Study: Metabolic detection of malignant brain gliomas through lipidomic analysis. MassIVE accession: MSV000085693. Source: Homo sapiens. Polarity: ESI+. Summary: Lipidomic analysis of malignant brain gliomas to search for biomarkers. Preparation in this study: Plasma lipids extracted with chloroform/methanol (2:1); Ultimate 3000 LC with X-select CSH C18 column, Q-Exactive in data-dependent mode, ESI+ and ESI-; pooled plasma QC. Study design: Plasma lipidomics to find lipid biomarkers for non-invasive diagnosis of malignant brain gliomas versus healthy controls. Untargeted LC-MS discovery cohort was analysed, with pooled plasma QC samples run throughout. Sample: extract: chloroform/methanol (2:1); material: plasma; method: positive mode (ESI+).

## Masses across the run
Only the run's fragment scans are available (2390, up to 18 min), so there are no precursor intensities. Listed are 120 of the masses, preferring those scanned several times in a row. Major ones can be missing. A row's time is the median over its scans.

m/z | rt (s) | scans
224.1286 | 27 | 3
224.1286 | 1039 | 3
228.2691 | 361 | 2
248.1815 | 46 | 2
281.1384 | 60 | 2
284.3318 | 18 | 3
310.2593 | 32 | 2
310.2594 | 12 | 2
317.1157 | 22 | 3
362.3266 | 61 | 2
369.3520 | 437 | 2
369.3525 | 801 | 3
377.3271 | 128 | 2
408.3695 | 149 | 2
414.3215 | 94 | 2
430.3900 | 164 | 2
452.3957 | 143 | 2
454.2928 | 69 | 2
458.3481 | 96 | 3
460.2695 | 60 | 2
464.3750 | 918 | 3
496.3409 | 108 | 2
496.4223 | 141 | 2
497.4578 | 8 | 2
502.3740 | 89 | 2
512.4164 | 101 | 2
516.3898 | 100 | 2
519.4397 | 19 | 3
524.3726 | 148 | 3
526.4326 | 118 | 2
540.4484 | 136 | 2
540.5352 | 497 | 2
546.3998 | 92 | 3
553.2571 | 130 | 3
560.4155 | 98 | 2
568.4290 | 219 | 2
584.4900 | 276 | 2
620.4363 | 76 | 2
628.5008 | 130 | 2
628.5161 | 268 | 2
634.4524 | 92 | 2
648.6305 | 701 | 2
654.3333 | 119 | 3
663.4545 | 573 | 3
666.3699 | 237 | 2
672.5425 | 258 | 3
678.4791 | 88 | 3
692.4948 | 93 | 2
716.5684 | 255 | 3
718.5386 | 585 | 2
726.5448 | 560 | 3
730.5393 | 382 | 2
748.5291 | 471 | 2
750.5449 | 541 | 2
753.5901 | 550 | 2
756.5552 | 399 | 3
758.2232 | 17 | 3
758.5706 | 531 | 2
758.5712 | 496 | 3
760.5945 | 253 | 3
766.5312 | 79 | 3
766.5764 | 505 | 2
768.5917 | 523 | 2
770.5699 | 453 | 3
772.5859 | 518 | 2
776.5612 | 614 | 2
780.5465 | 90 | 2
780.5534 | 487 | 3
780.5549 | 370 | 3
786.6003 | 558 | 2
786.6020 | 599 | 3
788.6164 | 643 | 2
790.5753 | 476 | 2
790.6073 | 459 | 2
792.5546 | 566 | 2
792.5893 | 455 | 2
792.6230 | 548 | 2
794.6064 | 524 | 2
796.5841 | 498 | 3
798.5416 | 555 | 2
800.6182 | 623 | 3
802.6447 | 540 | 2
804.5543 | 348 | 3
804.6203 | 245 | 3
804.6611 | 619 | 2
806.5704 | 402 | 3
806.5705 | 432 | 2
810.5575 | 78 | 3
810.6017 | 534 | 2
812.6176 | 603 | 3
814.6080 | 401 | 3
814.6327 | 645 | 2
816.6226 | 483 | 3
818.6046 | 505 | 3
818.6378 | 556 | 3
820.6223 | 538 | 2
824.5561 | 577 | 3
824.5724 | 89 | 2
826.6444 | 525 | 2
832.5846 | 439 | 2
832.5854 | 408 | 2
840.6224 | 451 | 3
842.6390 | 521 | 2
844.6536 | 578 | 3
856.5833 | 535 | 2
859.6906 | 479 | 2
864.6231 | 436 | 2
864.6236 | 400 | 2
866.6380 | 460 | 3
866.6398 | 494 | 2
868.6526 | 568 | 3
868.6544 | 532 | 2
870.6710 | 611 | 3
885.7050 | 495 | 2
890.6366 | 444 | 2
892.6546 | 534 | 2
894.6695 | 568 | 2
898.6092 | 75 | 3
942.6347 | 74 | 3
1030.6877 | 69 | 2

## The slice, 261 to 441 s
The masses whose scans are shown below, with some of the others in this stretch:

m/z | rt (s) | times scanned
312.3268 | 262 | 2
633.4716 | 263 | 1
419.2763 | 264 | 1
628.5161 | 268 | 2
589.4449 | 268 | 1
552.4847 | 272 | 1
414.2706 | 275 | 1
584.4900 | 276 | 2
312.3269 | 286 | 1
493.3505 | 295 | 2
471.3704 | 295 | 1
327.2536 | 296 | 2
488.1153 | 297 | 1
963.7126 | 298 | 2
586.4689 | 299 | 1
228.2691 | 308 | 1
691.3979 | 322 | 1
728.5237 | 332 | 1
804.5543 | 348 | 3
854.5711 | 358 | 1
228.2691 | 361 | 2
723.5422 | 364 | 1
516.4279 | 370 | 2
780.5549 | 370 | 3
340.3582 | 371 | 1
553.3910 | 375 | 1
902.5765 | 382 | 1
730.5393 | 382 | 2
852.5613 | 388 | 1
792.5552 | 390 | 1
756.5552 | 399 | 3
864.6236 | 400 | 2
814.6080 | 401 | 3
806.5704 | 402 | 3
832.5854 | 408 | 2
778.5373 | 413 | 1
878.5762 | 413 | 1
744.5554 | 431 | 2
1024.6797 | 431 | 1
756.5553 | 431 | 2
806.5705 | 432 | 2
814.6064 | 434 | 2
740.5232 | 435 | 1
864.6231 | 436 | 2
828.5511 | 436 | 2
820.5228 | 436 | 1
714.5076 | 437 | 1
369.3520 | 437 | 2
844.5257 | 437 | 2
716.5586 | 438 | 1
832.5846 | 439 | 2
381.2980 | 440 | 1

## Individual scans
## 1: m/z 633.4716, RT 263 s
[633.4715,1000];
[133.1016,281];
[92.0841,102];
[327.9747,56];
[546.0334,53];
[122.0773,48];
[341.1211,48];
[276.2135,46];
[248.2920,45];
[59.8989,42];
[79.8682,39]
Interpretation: Ion formula C36H66NaO7+; adduct and structure open. Another ion of the same compound would help confirm this.

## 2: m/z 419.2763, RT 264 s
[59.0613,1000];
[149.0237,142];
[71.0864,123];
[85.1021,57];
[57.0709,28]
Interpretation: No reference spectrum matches. Formula candidates: C20H39N2O7+ 0.78. Under C20H39N2O7+: peaks explained: 149.0237 C8H5O3+, 85.1021 C6H13+, 71.0864 C5H11+, 59.0613 C2H7N2+.

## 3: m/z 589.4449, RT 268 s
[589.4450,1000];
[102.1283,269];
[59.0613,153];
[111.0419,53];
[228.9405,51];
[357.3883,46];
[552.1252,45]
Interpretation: Ion formula C34H62NaO6+; adduct and structure open. Another ion of the same compound would help confirm this.

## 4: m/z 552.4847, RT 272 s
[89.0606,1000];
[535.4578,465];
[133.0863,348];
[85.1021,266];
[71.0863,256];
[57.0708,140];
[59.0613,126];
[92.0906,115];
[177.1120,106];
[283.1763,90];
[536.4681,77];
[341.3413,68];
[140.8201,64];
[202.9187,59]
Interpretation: [M+NH4]+ of C30H62O7; a weak lead is CCCCCCCCCCCCCCCCCCOCCOCCOCCOCCOCCOCCO or something close to it. Confidence 0.64. Likely class: Organooxygen compounds.
Annotated peaks:
  57.0708: C4H9+
  71.0863: C5H11+
  85.1021: C6H13+
  283.1763: C12H27O7+
  535.4578: C30H63O7+

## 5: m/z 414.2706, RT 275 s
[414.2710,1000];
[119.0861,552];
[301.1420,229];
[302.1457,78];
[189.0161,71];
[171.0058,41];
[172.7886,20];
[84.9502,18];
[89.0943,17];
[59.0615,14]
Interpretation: [M+Na]+ of C24H38O4; a weak lead is Diisooctyl phthalate, CC(C)CCCCCOC(=O)c1ccccc1C(=O)OCCCCCC(C)C or something close to it. Confidence 0.51. Likely class: Benzene and substituted derivatives. What was isolated is the M+1 isotope of that ion.

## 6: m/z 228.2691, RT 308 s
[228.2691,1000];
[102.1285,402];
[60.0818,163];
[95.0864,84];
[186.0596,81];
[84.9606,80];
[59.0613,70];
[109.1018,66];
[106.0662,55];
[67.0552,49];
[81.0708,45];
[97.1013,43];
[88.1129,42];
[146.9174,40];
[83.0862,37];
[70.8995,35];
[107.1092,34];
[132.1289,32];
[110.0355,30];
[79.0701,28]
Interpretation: Ion formula C15H34N+; adduct and structure open. Confidence 0.99.
Annotated peaks:
  83.0862: C6H11+
  97.1013: C7H13+
  228.2691: C15H34N+ precursor

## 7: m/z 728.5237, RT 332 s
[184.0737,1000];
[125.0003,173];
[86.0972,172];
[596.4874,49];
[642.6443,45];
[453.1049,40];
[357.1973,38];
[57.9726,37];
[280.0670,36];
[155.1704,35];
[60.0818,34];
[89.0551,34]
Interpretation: Fragments are those of a phosphatidylcholine. Mass fits PC 32:3, C40H74NO8P, as [M+H]+. Sum composition; the individual chains are not resolved.
Annotated peaks:
  86.0972: C5H12N+
  125.0003: C2H6O4P+
  184.0737: C5H15NO4P+

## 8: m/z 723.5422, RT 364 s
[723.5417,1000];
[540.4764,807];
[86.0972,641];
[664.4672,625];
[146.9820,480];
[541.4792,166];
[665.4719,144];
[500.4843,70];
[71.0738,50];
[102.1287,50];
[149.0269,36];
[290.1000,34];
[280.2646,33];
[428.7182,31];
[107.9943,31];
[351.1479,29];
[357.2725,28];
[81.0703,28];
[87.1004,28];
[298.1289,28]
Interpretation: C39H77N2NaO6P+; most likely C39H77N2O6P as [M+Na]+. No structure assigned. Confidence 0.98. Likely class: Sphingolipids.
Annotated peaks:
  86.0972: C5H12N+
  102.1287: C6H16N+
  146.9820: C2H5NaO4P+
  280.2646: C18H34NO+
  540.4764: C34H63NNaO2+
  723.5417: C39H77N2NaO6P+ precursor

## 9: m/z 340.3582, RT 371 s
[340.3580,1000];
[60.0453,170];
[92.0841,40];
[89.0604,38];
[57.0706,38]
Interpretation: Ion formula C22H46NO+; adduct and structure open. Confidence 0.95.
Ranked candidates for C22H45NO [M+H]+:
  N-icosylacetamide, CCCCCCCCCCCCCCCCCCCCNC(C)=O 0.12
  N-icosan-2-ylacetamide, CCCCCCCCCCCCCCCCCCC(C)NC(C)=O 0.10
  Docosanamide, CCCCCCCCCCCCCCCCCCCCCC(N)=O 0.03
  none of these 0.75
Annotated peaks:
  57.0706: C4H9+
  60.0453: C2H6NO+
  340.3580: C22H46NO+ precursor

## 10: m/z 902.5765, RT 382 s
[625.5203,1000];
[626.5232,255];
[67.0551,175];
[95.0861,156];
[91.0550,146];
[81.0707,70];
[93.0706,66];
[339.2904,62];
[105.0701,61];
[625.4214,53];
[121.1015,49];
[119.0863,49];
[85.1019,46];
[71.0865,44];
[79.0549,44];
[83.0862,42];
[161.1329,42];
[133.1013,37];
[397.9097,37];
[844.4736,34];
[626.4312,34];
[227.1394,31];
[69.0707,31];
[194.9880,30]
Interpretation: Level 3: PI 38:5 | C47H81O13P | [M+NH4]+.
Annotated peaks:
  67.0551: C5H7+
  71.0865: C5H11+
  79.0549: C6H7+
  81.0707: C6H9+
  83.0862: C6H11+
  85.1019: C6H13+
  91.0550: C7H7+
  93.0706: C7H9+
  95.0861: C7H11+
  105.0701: C8H9+
  119.0863: C9H11+
  121.1015: C9H13+
  161.1329: C12H17+
  339.2904: C21H39O3+

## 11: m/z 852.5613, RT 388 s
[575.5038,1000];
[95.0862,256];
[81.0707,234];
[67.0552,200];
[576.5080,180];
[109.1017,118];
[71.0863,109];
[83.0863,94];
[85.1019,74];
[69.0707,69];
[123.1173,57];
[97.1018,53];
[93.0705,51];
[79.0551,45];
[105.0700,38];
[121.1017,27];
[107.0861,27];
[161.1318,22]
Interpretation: PI 34:2, C43H79O13P, [M+NH4]+; phosphatidylinositol by its class-specific fragments.
Annotated peaks:
  67.0552: C5H7+
  69.0707: C5H9+
  71.0863: C5H11+
  79.0551: C6H7+
  81.0707: C6H9+
  83.0863: C6H11+
  85.1019: C6H13+
  93.0705: C7H9+
  95.0862: C7H11+
  97.1018: C7H13+
  109.1017: C8H13+
  123.1173: C9H15+

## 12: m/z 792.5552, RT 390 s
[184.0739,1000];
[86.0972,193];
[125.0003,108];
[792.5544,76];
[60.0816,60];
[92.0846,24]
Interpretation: Ion formula C45H79NO8P+; adduct and structure open. Confidence 0.99. Likely class: Glycerophospholipids.
Annotated peaks:
  60.0816: C3H10N+
  86.0972: C5H12N+
  125.0003: C2H6O4P+
  184.0739: C5H15NO4P+
  792.5544: C45H79NO8P+ precursor

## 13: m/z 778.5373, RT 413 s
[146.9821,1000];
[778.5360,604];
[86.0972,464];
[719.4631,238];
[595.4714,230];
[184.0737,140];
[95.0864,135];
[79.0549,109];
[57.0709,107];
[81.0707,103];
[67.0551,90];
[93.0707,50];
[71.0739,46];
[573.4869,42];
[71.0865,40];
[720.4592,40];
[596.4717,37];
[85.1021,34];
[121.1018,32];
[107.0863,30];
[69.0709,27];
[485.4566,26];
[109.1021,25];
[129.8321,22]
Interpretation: C42H78NNaO8P+; most likely C42H78NO8P as [M+Na]+. No structure assigned. Confidence 0.94. Likely class: Glycerophospholipids.
Annotated peaks:
  57.0709: C4H9+
  67.0551: C5H7+
  71.0865: C5H11+
  79.0549: C6H7+
  81.0707: C6H9+
  86.0972: C5H12N+
  93.0707: C7H9+
  95.0864: C7H11+
  146.9821: C2H5NaO4P+
  573.4869: C35H66NaO4+
  719.4631: C39H69NaO8P+
  778.5360: C42H78NNaO8P+ precursor

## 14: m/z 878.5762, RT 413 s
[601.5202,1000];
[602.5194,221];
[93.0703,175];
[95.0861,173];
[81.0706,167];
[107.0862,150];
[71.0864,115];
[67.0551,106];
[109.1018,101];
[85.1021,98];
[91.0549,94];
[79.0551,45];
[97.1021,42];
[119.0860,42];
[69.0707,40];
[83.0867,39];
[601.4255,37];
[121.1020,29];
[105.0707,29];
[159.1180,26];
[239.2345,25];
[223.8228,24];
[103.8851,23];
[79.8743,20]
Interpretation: Ion formula C45H85NO13P+; adduct and structure open. Confidence 0.98. Likely class: Glycerophospholipids.
Annotated peaks:
  67.0551: C5H7+
  71.0864: C5H11+
  79.0551: C6H7+
  81.0706: C6H9+
  85.1021: C6H13+
  91.0549: C7H7+
  93.0703: C7H9+
  95.0861: C7H11+
  97.1021: C7H13+
  107.0862: C8H11+
  109.1018: C8H13+
  119.0860: C9H11+
  601.5202: C39H69O4+
  602.5194: C38H68NO4+

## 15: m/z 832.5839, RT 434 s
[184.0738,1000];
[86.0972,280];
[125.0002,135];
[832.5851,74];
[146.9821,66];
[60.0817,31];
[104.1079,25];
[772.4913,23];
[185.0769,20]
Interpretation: [M+H]+ of PC 40:7, C48H82NO8P. Confidence 0.93.
Annotated peaks:
  86.0972: C5H12N+
  125.0002: C2H6O4P+
  184.0738: C5H15NO4P+
  832.5851: C48H83NO8P+ precursor

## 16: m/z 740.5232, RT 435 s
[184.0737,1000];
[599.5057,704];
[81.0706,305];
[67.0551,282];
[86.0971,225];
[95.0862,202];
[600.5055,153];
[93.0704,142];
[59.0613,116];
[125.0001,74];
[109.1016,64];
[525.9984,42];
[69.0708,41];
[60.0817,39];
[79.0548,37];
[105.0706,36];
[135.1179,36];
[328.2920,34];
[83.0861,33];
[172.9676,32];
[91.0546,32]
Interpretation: Ion formula C41H75NO8P+; adduct and structure open. Confidence 1.00.
Annotated peaks:
  67.0551: C5H7+
  69.0708: C5H9+
  81.0706: C6H9+
  86.0971: C5H12N+
  93.0704: C7H9+
  95.0862: C7H11+
  109.1016: C8H13+
  125.0001: C2H6O4P+
  184.0737: C5H15NO4P+
  599.5057: C39H67O4+

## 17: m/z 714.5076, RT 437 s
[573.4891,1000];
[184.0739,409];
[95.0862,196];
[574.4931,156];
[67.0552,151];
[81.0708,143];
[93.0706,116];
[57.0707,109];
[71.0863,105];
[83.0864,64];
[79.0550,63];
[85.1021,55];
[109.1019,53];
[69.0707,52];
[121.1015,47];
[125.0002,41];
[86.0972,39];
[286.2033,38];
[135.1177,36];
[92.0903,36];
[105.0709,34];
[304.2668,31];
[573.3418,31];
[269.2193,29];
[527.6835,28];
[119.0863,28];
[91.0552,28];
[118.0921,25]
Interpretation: Ion formula C39H73NO8P+; adduct and structure open. Confidence 0.99.
Annotated peaks:
  57.0707: C4H9+
  67.0552: C5H7+
  69.0707: C5H9+
  71.0863: C5H11+
  79.0550: C6H7+
  81.0708: C6H9+
  83.0864: C6H11+
  85.1021: C6H13+
  93.0706: C7H9+
  95.0862: C7H11+
  109.1019: C8H13+
  121.1015: C9H13+
  125.0002: C2H6O4P+
  184.0739: C5H15NO4P+
  573.4891: C37H65O4+

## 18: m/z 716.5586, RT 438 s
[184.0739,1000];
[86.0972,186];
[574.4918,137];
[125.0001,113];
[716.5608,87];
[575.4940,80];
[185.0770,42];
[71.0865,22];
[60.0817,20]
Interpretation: Lipid: PC O-32:2 (C40H78NO7P, [M+H]+).
Annotated peaks:
  86.0972: C5H12N+
  125.0001: C2H6O4P+
  184.0739: C5H15NO4P+
  716.5608: C40H79NO7P+ precursor

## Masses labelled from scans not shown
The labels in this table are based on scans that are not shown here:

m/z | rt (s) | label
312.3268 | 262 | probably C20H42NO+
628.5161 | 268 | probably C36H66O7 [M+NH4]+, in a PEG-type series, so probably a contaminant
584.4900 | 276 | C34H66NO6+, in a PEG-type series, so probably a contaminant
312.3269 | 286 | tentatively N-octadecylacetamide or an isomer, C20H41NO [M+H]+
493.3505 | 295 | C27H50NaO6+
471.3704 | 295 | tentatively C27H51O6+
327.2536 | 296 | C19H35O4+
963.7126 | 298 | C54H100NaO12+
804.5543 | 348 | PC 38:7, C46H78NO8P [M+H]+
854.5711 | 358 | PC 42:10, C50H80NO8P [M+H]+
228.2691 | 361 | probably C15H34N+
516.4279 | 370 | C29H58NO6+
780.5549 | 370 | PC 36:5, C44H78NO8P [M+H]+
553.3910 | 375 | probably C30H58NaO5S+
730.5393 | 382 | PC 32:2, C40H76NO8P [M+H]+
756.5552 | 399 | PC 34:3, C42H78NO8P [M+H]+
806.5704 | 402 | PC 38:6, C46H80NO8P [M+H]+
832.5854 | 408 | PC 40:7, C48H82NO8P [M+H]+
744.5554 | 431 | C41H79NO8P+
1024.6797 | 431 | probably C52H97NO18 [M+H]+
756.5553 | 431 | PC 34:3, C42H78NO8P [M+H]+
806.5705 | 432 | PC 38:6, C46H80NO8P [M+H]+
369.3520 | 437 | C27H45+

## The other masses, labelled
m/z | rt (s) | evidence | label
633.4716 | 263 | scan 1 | probably C36H66NaO7+
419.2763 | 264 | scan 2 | not assigned
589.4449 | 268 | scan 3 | probably C34H62NaO6+
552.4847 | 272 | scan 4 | tentatively CCCCCCCCCCCCCCCCCCOCCOCCOCCOCCOCCOCCO or an isomer, C30H62O7 [M+NH4]+, usually a lab contaminant
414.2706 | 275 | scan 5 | perhaps an isotope peak of C24H38NaO4+
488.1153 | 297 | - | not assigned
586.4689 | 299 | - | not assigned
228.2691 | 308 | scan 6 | C15H34N+
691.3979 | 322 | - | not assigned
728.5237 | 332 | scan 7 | PC 32:3, C40H74NO8P [M+H]+
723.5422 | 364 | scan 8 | probably C39H77N2O6P [M+Na]+
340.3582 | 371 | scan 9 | C22H46NO+
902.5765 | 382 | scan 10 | PI 38:5, C47H81O13P [M+NH4]+
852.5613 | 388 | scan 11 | PI 34:2, C43H79O13P [M+NH4]+
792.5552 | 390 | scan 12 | C45H79NO8P+
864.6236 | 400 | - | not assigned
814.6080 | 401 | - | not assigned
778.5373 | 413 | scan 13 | probably C42H78NO8P [M+Na]+
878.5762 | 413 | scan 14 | C45H85NO13P+
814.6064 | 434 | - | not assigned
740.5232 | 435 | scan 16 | C41H75NO8P+
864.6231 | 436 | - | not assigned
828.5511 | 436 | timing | probably [M+Na]+ of the molecule that gives 806.5705 (PC 38:6)
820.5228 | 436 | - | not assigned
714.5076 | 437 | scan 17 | C39H73NO8P+
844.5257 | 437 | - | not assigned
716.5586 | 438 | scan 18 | PC O-32:2, C40H78NO7P [M+H]+
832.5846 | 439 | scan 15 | PC 40:7, C48H82NO8P [M+H]+
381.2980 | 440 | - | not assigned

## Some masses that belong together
- At 432 s, 2 masses probably come from one molecule, PC 38:6 (C46H80NO8P): 806.5705 [M+H]+ and 828.5511 [M+Na]+.